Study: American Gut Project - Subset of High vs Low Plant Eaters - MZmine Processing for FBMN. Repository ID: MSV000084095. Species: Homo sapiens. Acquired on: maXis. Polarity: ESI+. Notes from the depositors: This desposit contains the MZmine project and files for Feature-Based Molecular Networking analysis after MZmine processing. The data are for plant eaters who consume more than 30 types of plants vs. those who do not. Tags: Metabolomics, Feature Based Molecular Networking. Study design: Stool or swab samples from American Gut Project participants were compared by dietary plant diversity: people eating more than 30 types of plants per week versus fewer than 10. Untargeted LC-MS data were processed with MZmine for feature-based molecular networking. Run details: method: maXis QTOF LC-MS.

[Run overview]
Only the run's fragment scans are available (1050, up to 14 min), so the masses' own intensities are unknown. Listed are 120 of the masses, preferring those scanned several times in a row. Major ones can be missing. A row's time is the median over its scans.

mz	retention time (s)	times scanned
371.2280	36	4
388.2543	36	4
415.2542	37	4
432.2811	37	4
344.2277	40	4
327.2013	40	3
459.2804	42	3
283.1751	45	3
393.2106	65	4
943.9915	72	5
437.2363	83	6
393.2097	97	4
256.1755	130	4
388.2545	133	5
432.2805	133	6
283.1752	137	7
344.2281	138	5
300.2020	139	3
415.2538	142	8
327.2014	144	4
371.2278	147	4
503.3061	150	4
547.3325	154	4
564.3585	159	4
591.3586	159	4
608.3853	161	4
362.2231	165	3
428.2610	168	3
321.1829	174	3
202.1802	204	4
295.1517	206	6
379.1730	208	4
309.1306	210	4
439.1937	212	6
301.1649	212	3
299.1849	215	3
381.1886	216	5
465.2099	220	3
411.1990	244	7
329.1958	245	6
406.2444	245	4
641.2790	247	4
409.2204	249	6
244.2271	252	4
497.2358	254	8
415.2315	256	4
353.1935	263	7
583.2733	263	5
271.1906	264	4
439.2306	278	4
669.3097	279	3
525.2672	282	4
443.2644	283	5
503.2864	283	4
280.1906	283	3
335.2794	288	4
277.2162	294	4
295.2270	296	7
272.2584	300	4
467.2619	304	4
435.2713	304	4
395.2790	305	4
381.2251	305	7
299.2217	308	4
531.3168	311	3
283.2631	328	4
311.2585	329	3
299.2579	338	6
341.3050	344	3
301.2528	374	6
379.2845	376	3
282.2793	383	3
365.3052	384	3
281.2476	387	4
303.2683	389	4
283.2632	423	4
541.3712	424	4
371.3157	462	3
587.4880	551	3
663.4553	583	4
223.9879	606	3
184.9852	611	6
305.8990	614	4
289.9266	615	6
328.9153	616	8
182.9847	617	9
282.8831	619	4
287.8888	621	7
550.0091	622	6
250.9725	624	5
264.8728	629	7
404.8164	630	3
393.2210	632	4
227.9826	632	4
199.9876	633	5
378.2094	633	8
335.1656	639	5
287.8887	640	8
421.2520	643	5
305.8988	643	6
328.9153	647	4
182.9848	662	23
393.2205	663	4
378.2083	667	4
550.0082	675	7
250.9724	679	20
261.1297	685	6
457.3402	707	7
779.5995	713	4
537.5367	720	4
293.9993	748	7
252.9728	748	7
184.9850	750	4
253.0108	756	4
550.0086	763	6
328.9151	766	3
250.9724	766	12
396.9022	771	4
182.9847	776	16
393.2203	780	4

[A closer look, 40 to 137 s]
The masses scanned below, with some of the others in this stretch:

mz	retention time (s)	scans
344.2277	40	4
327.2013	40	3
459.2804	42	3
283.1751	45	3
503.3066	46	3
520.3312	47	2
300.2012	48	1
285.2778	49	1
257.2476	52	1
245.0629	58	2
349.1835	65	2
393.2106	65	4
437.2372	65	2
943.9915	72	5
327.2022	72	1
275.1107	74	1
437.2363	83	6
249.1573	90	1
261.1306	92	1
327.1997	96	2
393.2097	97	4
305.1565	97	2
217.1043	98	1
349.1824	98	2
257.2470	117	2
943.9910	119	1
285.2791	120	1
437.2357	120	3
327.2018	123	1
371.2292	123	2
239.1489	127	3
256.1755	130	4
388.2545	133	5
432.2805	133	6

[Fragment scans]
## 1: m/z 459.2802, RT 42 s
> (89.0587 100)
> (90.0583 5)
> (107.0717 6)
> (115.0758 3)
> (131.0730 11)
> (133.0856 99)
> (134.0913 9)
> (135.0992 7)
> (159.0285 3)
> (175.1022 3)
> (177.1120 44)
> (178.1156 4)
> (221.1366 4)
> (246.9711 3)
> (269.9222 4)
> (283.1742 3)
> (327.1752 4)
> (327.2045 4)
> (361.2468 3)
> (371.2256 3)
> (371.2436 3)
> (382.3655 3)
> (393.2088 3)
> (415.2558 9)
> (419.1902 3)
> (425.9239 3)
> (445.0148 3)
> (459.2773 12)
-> Ion formula C20H43O11+; adduct and structure open. Confidence 0.99. Likely class: Organooxygen compounds. May be an in-source fragment.
Fragment ions: 89.0587 C4H9O2+; 133.0856 C6H13O3+; 177.1120 C8H17O4+; 221.1366 C10H21O5+; 459.2773 C20H43O11+ precursor

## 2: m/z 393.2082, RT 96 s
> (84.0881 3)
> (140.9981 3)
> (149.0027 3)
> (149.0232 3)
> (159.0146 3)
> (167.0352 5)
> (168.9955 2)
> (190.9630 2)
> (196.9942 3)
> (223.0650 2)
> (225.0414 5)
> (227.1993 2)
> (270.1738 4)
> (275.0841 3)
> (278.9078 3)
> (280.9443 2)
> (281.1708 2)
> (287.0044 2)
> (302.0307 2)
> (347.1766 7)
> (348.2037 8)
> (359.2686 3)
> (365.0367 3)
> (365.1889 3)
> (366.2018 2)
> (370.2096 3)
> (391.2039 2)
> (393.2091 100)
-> Tentative composition C16H34NaO9+. This ion alone may not settle the call.

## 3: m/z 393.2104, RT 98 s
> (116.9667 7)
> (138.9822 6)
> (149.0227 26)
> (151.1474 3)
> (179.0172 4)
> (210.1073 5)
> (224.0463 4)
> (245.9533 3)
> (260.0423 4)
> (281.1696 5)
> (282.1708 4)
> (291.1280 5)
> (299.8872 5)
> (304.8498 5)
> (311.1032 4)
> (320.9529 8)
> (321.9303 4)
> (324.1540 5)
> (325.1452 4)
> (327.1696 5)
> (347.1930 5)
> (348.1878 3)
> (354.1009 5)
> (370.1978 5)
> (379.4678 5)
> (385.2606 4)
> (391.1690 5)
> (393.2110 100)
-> Losses from the precursor: CH3NO to 348.1878. Small ions: 151.1474 C11H19+. No confident formula. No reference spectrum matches.

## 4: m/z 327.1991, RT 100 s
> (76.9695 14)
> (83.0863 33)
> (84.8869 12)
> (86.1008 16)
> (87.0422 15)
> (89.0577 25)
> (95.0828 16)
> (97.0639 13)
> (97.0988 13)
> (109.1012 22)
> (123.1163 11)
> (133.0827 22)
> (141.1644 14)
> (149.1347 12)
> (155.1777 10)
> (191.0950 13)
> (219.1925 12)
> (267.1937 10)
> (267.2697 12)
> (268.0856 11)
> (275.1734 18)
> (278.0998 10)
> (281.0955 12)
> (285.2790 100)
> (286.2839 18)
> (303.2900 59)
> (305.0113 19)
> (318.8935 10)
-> Small ions: 123.1163 C9H15+, 109.1012 C8H13+. No confident formula. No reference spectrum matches.

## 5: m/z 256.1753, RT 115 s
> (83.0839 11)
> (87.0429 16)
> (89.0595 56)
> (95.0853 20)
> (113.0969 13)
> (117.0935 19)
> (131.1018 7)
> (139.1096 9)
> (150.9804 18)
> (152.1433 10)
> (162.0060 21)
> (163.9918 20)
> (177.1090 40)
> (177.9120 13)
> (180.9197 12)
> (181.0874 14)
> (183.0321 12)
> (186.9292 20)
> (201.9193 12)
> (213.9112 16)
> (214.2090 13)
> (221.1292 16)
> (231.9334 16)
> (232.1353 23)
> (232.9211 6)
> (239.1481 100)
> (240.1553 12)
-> Tentative composition C10H26NO6+. Some main peaks are unassigned, so the spectrum may be mixed.

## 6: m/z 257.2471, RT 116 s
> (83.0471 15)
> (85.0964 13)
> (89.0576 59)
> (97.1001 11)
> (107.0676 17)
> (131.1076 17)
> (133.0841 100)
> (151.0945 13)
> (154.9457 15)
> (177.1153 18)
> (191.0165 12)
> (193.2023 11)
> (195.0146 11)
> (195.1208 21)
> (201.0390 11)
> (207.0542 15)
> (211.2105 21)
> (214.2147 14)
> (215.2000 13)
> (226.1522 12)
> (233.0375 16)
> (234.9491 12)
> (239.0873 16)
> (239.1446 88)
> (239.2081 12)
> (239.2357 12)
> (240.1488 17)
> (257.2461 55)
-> Tentative composition C16H33O2+. Some main peaks are unassigned, so the spectrum may be mixed.

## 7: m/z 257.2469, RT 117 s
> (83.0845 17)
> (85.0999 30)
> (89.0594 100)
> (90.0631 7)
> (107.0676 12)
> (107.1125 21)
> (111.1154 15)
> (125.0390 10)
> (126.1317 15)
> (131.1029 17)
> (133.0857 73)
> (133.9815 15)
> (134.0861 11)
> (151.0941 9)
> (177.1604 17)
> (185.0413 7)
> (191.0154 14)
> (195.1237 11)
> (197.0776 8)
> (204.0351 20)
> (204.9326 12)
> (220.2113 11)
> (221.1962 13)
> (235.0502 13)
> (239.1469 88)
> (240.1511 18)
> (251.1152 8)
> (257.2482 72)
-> Small ions: 89.0594 C4H9O2+. Commonly read as 89.0594 (polyethylene glycol unit), though other structures fit. No confident formula. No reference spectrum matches.

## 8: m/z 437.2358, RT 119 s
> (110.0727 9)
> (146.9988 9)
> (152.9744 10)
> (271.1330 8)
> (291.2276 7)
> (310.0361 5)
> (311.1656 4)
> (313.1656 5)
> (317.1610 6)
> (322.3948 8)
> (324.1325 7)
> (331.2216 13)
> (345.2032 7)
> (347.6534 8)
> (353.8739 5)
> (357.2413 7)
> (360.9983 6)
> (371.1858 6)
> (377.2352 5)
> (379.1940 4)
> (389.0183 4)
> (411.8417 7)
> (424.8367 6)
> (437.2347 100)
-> Ion formula C18H38NaO10+; adduct and structure open. This ion alone may not settle the call.

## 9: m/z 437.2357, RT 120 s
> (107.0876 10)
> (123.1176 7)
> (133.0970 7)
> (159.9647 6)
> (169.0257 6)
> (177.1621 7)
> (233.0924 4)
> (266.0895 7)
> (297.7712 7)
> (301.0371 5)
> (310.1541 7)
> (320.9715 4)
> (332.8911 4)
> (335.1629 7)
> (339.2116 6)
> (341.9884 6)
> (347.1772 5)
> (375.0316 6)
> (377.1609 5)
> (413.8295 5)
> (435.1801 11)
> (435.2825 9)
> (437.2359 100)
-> Ion formula C18H38NaO10+; adduct and structure open. This ion alone may not settle the call.

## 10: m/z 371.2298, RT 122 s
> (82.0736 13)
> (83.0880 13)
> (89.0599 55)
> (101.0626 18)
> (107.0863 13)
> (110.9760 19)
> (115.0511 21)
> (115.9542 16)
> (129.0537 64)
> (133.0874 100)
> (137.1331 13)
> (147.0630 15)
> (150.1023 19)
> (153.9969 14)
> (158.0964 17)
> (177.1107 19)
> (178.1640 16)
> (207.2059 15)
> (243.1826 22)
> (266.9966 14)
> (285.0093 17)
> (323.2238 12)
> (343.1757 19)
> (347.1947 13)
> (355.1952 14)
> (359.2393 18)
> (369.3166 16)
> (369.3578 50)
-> Small ions: 150.1023 C8H12N3+, 129.0537 C6H9O3+. No confident formula. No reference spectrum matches.

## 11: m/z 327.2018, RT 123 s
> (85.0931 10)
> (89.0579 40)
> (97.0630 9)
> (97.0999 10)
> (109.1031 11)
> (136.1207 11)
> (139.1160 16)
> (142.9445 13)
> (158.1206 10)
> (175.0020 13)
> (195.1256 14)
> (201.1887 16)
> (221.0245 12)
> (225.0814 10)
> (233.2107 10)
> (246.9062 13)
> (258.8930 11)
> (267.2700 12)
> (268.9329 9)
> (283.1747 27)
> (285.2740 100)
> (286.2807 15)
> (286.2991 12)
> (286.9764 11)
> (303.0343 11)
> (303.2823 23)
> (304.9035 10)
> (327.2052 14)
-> Ion formula C14H31O8+; adduct and structure open. A better scan would help confirm this. Some main peaks are unassigned, so the spectrum may be mixed.

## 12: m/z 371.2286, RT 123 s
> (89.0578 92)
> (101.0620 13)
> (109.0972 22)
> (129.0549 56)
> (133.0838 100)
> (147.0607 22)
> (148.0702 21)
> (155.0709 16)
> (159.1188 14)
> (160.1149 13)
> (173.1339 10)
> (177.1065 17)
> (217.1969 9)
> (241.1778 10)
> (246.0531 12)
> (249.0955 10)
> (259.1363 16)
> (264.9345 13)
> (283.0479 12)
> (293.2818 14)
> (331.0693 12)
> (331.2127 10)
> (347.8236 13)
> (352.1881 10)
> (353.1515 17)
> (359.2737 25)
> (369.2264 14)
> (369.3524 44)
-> Tentative composition C16H35O9+. A better scan would help confirm this. Some main peaks are unassigned, so the spectrum may be mixed.

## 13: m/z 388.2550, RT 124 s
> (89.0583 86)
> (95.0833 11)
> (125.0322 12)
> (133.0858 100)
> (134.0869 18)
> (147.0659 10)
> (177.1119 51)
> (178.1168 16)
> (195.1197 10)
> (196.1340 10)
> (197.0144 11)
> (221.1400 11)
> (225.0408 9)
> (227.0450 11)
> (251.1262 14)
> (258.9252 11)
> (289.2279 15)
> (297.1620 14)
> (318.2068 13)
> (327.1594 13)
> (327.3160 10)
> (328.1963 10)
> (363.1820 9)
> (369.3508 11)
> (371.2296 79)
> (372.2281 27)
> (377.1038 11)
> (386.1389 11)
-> Tentative composition C17H34N5O5+.

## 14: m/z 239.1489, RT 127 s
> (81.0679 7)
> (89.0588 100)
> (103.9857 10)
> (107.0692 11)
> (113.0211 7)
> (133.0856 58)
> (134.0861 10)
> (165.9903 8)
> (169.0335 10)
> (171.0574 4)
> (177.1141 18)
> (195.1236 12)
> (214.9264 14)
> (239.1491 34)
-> [M+H]+ of C10H22O6; best candidate, uncertain: pentaethylene glycol, OCCOCCOCCOCCOCCO. Confidence 0.52.
Fragment ions: 89.0588 C4H9O2+; 107.0692 C4H11O3+; 133.0856 C6H13O3+; 239.1491 C10H23O6+ precursor
Candidates for C10H22O6 [M+H]+, with the chance of each: 0.52 pentaethylene glycol, OCCOCCOCCOCCOCCO; 0.48 something else

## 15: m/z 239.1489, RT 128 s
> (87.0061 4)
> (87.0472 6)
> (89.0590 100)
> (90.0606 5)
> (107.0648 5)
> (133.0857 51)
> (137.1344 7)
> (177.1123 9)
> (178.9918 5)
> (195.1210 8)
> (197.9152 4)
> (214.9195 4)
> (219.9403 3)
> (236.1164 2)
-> C10H23O6+; most likely C10H22O6 as [M+H]+. No structure assigned. A better scan would help confirm this. Confidence 0.89.
Fragment ions: 89.0590 C4H9O2+; 133.0857 C6H13O3+; 177.1123 C8H17O4+ loss of C2H6O2; 195.1210 C8H19O5+ loss of C2H4O
Candidates for C10H22O6 [M+H]+, with the chance of each: 0.47 pentaethylene glycol, OCCOCCOCCOCCOCCO; 0.53 something else

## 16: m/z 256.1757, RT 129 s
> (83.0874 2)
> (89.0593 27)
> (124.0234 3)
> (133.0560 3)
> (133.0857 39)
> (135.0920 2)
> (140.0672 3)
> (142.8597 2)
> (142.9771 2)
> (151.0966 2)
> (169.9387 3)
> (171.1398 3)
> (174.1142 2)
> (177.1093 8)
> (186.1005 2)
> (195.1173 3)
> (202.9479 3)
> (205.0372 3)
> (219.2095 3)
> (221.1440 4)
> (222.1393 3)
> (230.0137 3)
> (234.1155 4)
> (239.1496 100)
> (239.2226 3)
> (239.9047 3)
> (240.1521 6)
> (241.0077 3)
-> Elutes with scan 14, and together they fit one molecule, C10H22O6, as [M+H]+ there and [M+NH4]+ here. That would make the ion C10H26NO6+.

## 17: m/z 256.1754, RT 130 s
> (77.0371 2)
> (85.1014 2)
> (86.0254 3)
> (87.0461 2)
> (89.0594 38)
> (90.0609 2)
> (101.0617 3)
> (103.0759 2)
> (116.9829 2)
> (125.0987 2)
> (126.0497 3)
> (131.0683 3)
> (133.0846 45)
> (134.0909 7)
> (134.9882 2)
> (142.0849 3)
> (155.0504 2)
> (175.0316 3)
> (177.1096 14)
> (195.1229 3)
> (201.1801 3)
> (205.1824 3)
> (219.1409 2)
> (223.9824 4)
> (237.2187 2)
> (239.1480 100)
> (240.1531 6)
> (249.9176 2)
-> Comes out with scan 14, and the two masses fit one molecule, C10H22O6, as [M+H]+ there and [M+NH4]+ here. Likely pentaethylene glycol, OCCOCCOCCOCCOCCO or a close isomer (C10H22O6, [M+NH4]+). Confidence 0.72. Likely class: Organooxygen compounds.
Fragment ions: 89.0594 C4H9O2+; 133.0846 C6H13O3+; 239.1480 C10H23O6+ loss of NH3
Candidates for C10H22O6 [M+NH4]+, with the chance of each: 0.44 pentaethylene glycol, OCCOCCOCCOCCOCCO; 0.56 something else

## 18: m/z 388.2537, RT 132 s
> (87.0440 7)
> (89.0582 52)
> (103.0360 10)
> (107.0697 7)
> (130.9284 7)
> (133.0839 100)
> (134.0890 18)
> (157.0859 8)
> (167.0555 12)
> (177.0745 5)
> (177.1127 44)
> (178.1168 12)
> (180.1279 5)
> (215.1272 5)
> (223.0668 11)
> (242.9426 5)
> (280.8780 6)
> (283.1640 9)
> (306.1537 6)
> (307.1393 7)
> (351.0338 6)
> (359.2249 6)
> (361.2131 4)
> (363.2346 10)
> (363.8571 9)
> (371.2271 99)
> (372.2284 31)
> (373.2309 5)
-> Tentative composition C16H38NO9+. Some main peaks are unassigned, so the spectrum may be mixed.

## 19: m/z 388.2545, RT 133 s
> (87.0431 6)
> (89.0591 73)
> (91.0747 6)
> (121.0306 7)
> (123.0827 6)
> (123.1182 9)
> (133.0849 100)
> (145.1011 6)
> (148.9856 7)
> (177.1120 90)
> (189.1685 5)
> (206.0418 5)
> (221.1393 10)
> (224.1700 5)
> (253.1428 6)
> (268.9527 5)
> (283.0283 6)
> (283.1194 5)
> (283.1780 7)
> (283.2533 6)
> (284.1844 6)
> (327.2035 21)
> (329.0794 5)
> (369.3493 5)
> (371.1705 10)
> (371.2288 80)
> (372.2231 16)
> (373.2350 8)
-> [M+NH4]+ of C16H34O9, probably Octaethylene glycol, OCCOCCOCCOCCOCCOCCOCCOCCO. Confidence 0.87.
Fragment ions: 87.0431 C4H7O2+; 89.0591 C4H9O2+; 91.0747 C4H11O2+; 133.0849 C6H13O3+; 145.1011 C11H13+; 177.1120 C8H17O4+; 284.1844 C15H26NO4+
Candidates for C16H34O9 [M+NH4]+, with the chance of each: 0.87 Octaethylene glycol, OCCOCCOCCOCCOCCOCCOCCOCCO; 0.13 something else

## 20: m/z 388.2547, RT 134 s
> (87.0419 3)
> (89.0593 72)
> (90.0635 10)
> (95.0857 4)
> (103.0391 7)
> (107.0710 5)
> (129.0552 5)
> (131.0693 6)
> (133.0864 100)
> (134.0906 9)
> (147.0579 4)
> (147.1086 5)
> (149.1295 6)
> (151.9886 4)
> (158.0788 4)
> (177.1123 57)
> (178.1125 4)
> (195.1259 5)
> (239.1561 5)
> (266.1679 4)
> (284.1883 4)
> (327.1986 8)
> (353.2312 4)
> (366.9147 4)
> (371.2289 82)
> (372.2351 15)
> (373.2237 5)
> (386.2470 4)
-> Tentative composition C16H38NO9+. A better scan would help confirm this.

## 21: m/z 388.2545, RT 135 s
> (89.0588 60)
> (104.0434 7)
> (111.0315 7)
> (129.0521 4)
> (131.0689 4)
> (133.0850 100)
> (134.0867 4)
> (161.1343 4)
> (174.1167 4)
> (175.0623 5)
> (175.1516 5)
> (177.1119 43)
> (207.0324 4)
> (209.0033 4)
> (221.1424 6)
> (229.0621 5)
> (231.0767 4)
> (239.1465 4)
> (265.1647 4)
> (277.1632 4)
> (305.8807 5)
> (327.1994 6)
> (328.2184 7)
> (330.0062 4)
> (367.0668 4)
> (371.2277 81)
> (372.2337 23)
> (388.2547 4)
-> [M+NH4]+ of C16H34O9, probably Octaethylene glycol, OCCOCCOCCOCCOCCOCCOCCOCCO. Confidence 0.87. Likely class: Organooxygen compounds.
Fragment ions: 89.0588 C4H9O2+; 131.0689 C6H11O3+; 133.0850 C6H13O3+; 177.1119 C8H17O4+; 277.1632 C13H25O6+; 327.1994 C14H31O8+ loss of C2H7NO; 388.2547 C16H38NO9+ precursor
Candidates for C16H34O9 [M+NH4]+, with the chance of each: 0.87 Octaethylene glycol, OCCOCCOCCOCCOCCOCCOCCOCCO; 0.13 something else

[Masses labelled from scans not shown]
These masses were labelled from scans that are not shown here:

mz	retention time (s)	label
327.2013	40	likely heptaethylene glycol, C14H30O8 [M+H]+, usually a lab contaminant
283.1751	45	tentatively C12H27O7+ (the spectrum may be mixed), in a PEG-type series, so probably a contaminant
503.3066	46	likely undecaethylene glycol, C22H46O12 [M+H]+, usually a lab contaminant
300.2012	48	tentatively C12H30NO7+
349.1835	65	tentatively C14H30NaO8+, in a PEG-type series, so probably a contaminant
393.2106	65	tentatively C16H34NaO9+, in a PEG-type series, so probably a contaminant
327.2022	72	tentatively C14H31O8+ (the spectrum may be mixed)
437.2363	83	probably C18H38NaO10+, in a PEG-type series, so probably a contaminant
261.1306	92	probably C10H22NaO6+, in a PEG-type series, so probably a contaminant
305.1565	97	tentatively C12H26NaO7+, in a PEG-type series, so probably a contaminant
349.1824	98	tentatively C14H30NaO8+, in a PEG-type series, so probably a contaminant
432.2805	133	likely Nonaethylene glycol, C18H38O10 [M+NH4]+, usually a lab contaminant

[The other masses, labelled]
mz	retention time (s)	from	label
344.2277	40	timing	probably [M+NH4]+ of the molecule that gives 327.2013 (likely heptaethylene glycol), usually a lab contaminant
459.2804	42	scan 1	C20H43O11+, in a PEG-type series, so probably a contaminant
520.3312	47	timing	probably [M+NH4]+ of the molecule that gives 503.3066 (likely undecaethylene glycol), usually a lab contaminant
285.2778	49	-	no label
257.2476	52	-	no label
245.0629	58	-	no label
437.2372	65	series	probably an ethoxylated polymer, in a series with steps of C2H4O
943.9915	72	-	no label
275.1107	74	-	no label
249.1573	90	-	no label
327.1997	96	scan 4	no label
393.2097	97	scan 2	tentatively C16H34NaO9+, in a PEG-type series, so probably a contaminant
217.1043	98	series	probably an ethoxylated polymer, in a series with steps of C2H4O
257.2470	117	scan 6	tentatively C16H33O2+ (the spectrum may be mixed)
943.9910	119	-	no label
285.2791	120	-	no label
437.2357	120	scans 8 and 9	probably C18H38NaO10+, in a PEG-type series, so probably a contaminant
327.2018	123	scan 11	probably C14H31O8+ (the spectrum may be mixed), in a PEG-type series, so probably a contaminant
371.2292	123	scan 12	tentatively C16H35O9+ (the spectrum may be mixed), in a PEG-type series, so probably a contaminant
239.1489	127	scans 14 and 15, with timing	probably [M+H]+ of the molecule that gives 256.1755 (likely pentaethylene glycol or an isomer), usually a lab contaminant
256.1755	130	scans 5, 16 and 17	likely pentaethylene glycol or an isomer, C10H22O6 [M+NH4]+, usually a lab contaminant
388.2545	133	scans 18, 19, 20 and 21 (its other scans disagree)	likely Octaethylene glycol, C16H34O9 [M+NH4]+, usually a lab contaminant

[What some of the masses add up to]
- At 40 s, 2 masses probably come from one molecule, likely heptaethylene glycol (C14H30O8), usually a lab contaminant: 327.2013 [M+H]+ and 344.2277 [M+NH4]+.
- At 46 s, 2 masses probably come from one molecule, likely undecaethylene glycol (C22H46O12), usually a lab contaminant: 503.3066 [M+H]+ and 520.3312 [M+NH4]+.
- At 130 s, 2 masses probably come from one molecule, likely pentaethylene glycol or an isomer (C10H22O6), usually a lab contaminant: 256.1755 [M+NH4]+ and 239.1489 [M+H]+.